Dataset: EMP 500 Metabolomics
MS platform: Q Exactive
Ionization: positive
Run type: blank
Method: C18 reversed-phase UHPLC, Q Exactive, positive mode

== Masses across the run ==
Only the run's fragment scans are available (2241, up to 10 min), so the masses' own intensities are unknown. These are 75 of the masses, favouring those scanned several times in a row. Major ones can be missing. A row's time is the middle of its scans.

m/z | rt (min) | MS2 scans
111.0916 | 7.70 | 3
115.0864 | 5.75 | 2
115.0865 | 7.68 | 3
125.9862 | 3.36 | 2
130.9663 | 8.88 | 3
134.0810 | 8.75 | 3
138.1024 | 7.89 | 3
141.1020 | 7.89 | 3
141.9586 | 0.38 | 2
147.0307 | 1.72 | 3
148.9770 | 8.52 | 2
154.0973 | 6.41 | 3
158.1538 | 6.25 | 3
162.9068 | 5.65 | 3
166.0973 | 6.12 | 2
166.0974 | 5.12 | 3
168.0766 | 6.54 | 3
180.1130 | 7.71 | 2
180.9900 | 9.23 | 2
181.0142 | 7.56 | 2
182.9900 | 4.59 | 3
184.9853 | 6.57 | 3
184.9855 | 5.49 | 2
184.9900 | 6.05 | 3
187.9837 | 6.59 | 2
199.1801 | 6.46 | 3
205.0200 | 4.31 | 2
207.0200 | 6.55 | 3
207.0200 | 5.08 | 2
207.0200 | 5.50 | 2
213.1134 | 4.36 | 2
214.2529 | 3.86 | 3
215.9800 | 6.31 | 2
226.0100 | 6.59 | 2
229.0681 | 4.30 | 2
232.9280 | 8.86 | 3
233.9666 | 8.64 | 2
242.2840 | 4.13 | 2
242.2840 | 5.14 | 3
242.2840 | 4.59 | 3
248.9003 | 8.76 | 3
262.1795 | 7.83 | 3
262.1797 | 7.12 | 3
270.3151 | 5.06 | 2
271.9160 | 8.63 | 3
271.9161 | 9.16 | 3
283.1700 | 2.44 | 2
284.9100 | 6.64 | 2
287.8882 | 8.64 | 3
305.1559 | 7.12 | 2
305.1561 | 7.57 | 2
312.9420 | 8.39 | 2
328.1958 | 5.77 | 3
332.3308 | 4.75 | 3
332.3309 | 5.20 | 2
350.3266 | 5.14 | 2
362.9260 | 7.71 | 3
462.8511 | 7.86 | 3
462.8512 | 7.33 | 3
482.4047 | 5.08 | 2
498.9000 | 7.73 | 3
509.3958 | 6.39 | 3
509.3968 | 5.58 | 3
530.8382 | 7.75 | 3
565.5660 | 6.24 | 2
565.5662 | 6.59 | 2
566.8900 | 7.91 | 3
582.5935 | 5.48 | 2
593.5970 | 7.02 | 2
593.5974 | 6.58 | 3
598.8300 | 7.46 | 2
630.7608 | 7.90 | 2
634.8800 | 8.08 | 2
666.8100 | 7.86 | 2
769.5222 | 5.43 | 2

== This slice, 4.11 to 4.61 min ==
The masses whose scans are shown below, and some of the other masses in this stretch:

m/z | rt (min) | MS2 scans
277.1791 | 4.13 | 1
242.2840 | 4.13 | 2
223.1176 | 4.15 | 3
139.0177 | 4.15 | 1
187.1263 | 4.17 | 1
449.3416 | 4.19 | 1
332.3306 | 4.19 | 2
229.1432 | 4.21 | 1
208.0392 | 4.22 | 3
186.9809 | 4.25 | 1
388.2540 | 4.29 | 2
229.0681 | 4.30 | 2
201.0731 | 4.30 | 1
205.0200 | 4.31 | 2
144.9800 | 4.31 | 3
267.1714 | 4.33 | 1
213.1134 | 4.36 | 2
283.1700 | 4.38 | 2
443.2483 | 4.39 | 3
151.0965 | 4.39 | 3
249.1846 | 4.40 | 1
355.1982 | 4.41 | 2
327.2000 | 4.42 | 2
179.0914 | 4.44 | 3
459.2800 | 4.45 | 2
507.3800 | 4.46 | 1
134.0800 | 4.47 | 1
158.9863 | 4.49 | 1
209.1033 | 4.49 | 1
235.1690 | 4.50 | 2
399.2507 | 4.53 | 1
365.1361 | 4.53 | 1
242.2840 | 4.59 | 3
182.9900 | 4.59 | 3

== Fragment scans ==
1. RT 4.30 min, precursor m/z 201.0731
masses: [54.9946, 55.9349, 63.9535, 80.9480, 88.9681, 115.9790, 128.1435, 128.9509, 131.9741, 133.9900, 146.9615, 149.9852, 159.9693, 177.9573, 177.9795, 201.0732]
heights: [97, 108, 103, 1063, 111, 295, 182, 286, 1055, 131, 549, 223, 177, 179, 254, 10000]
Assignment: Likely inorganic or metal-containing ion. Estimated probability 0.80.

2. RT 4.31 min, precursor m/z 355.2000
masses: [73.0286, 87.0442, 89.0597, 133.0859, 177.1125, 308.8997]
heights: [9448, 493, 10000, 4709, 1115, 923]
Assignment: Tentative formulas, best first: C17H33NaO4P+, score 0.22. Small ions: 133.0859 C6H13O3+, 89.0597 C4H9O2+, 73.0286 C3H5O2+. Often a marker: 133.0859 (polyethylene glycol unit), 89.0597 (polyethylene glycol unit); isomers are possible.

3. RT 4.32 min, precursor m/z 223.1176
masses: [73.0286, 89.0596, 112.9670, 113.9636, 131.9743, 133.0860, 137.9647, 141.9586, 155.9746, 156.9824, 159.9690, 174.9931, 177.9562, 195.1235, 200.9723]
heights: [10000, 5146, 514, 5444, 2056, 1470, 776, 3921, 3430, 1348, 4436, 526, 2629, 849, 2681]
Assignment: Fragments: 195.1235 C8H19O5+, 133.0860 C6H13O3+, 89.0596 C4H9O2+, 73.0286 C3H5O2+. Tentatively 2-[2-[2-(2-hydroxyethoxy)ethoxy]ethoxy]ethyl formate, O=COCCOCCOCCOCCO (C9H18O6, [M+H]+). Some main peaks are unassigned, so the spectrum may be mixed.

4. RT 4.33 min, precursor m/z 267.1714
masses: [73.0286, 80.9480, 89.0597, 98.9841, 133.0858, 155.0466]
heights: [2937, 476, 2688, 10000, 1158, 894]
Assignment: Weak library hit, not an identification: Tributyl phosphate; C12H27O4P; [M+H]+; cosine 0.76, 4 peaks. Tentative formulas, best first: C12H28O4P+, score 0.72. The first would be C12H27O4P as [M+H]+. If C12H28O4P+: assigned product ions: 155.0466 C4H12O4P+, 98.9841 H4O4P+.

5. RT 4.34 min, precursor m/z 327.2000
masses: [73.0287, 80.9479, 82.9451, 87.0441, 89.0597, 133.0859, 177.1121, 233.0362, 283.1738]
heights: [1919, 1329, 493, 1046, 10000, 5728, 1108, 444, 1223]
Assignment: Peaks explained: 177.1121 C8H17O4+, 133.0859 C6H13O3+, 89.0597 C4H9O2+, 73.0287 C3H5O2+. [M+H]+ of C14H30O8, probably heptaethylene glycol, OCCOCCOCCOCCOCCOCCOCCO. Estimated probability 0.73. Class: Organooxygen compounds.
Possible structures for C14H30O8 [M+H]+ (probability): 0.73 heptaethylene glycol, OCCOCCOCCOCCOCCOCCOCCO; 0.27 none of these

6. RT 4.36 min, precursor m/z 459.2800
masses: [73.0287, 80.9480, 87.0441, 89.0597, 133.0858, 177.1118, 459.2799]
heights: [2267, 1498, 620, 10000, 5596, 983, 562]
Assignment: Fragments: 133.0858 C6H13O3+, 89.0597 C4H9O2+, 73.0287 C3H5O2+. Tentatively decaethylene glycol, OCCOCCOCCOCCOCCOCCOCCOCCOCCOCCO (C20H42O11, [M+H]+). Estimated probability 0.66. Class: Organooxygen compounds.
Possible structures for C20H42O11 [M+H]+ (probability): 0.66 decaethylene glycol, OCCOCCOCCOCCOCCOCCOCCOCCOCCOCCO; 0.34 none of these

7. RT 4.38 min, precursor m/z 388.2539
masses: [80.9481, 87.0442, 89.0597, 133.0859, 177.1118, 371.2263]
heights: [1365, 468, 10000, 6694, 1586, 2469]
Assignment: Peaks explained: 133.0859 C6H13O3+, 89.0597 C4H9O2+. [M+NH4]+ of C16H34O9, probably Octaethylene glycol, OCCOCCOCCOCCOCCOCCOCCOCCO. Estimated probability 0.90. Class: Organooxygen compounds.
Possible structures for C16H34O9 [M+NH4]+ (probability): 0.90 Octaethylene glycol, OCCOCCOCCOCCOCCOCCOCCOCCO; 0.10 none of these

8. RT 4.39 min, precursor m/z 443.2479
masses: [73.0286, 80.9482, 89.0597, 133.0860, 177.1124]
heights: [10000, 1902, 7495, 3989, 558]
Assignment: Assigned ions: 177.1124 C8H17O4+, 133.0860 C6H13O3+, 89.0597 C4H9O2+, 73.0286 C3H5O2+. Ion C19H39O11+, likely [M+H]+ of C19H38O11; structure open. Estimated probability 0.76.
Possible structures for C19H38O11 [M+H]+ (probability): 0.17 O=COCCOCCOCCOCCOCCOCCOCCOCCOCCO (in silico); 0.05 O=C(O)CCOCCOCCOCCOCCOCCOCCOCCOCCO; 0.78 none of these

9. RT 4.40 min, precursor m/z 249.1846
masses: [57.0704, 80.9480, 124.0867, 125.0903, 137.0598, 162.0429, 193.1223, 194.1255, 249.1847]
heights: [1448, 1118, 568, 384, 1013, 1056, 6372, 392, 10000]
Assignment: Fragment formulas: 193.1223 C12H17O2+, 57.0704 C4H9+. Tentatively 3',5'-Bis(tert-butyl)-4'-hydroxyacetophenone, CC(=O)c1cc(C(C)(C)C)c(O)c(C(C)(C)C)c1 (C16H24O2, [M+H]+). Estimated probability 0.70.
Possible structures for C16H24O2 [M+H]+ (probability): 0.70 3',5'-Bis(tert-butyl)-4'-hydroxyacetophenone, CC(=O)c1cc(C(C)(C)C)c(O)c(C(C)(C)C)c1; 0.06 methyl 3,5-ditert-butylbenzoate, COC(=O)c1cc(C(C)(C)C)cc(C(C)(C)C)c1; 0.04 3,5-ditert-butyl-2-methoxybenzaldehyde, COc1c(C=O)cc(C(C)(C)C)cc1C(C)(C)C; 0.20 none of these

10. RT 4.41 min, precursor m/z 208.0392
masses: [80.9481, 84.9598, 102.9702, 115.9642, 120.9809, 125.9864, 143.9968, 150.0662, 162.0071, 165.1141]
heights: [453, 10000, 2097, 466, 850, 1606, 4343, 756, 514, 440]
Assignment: Reads as calcium adduct ion (CaC7H10N3O2+). Estimated probability 0.80.

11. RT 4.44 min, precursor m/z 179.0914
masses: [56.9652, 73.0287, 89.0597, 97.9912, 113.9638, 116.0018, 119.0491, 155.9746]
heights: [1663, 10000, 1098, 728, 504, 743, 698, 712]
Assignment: Peaks explained: 89.0597 C4H9O2+, 73.0287 C3H5O2+. Best ion formula, uncertain: C7H15O5+. Estimated probability 0.63.
Possible structures for C7H14O5 [M+H]+ (probability): 0.40 2-[2-(2-hydroxyethoxy)ethoxy]ethyl formate, O=COCCOCCOCCO; 0.60 none of these

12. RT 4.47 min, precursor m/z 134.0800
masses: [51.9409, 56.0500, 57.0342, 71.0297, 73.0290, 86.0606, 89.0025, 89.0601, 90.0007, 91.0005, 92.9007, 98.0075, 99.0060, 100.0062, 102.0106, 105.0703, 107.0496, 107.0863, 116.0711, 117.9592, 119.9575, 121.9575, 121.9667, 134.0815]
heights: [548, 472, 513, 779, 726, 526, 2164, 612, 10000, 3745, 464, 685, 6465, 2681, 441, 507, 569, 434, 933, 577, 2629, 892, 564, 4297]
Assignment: Small ions: 116.0711 C5H10NO2+, 89.0601 C4H9O2+, 86.0606 C4H8NO+, 73.0290 C3H5O2+.

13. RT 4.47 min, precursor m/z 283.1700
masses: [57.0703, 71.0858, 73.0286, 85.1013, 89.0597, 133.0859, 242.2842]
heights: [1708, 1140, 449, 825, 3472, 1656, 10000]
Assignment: Small ions: 133.0859 C6H13O3+, 89.0597 C4H9O2+, 85.1013 C6H13+, 71.0858 C5H11+, 57.0703 C4H9+. Often a marker: 133.0859 (polyethylene glycol unit), 89.0597 (polyethylene glycol unit); isomers are possible.

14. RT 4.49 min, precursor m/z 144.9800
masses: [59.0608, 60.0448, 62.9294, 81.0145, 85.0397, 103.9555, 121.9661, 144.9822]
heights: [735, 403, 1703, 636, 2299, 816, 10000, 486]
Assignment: Not annotated.

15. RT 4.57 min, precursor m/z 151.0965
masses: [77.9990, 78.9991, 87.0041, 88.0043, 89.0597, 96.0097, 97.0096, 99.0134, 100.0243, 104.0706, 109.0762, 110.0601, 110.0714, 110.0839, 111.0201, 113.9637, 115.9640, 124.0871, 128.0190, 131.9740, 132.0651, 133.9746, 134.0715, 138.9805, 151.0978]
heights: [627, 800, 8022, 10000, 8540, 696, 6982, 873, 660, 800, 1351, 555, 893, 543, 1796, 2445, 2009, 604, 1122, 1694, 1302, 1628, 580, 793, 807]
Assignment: The ion is C6H15O4+. Some main peaks are unassigned, so the spectrum may be mixed.

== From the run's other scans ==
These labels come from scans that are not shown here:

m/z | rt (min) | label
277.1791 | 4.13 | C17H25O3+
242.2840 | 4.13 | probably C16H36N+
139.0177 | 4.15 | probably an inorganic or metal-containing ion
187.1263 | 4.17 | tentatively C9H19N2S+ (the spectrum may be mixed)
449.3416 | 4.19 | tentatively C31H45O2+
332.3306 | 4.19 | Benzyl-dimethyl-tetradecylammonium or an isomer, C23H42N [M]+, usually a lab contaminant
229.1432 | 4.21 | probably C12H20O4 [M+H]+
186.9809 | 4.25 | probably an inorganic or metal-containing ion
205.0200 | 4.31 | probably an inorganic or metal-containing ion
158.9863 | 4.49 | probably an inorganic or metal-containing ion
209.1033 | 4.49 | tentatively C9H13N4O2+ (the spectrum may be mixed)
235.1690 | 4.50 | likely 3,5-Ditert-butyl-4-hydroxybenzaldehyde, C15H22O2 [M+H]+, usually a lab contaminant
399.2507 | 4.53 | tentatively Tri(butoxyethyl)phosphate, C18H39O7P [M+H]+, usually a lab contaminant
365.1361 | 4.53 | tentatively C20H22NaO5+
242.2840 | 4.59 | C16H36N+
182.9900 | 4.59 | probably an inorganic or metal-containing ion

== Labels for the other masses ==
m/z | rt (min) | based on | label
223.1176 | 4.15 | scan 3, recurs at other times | tentatively 2-[2-[2-(2-hydroxyethoxy)ethoxy]ethoxy]ethyl formate, C9H18O6 [M+H]+ (the spectrum may be mixed), usually a lab contaminant (perhaps background, or a peak's tail)
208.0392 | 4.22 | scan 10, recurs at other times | probably a calcium adduct ion (perhaps background, or a peak's tail)
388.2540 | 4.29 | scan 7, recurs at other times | likely Octaethylene glycol, C16H34O9 [M+NH4]+, usually a lab contaminant (perhaps background, or a peak's tail)
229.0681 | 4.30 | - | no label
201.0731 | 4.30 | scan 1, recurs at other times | probably an inorganic or metal-containing ion (perhaps background, or a peak's tail)
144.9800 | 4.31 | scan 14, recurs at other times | no label (perhaps background, or a peak's tail)
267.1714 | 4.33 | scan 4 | no label
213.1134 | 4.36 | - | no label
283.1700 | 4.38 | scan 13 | no label
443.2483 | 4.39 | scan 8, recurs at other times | probably C19H38O11 [M+H]+ (perhaps background, or a peak's tail)
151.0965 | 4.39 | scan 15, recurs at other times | probably C6H15O4+ (the spectrum may be mixed) (perhaps background, or a peak's tail)
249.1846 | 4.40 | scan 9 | tentatively 3',5'-Bis(tert-butyl)-4'-hydroxyacetophenone, C16H24O2 [M+H]+, usually a lab contaminant
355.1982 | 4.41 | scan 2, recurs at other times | no label (perhaps background, or a peak's tail)
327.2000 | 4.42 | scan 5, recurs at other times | likely heptaethylene glycol, C14H30O8 [M+H]+, usually a lab contaminant (perhaps background, or a peak's tail)
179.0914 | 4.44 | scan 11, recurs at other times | tentatively C7H15O5+ (perhaps background, or a peak's tail)
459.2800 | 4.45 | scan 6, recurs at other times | tentatively decaethylene glycol, C20H42O11 [M+H]+, usually a lab contaminant (perhaps background, or a peak's tail)
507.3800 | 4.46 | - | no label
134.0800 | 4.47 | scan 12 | no label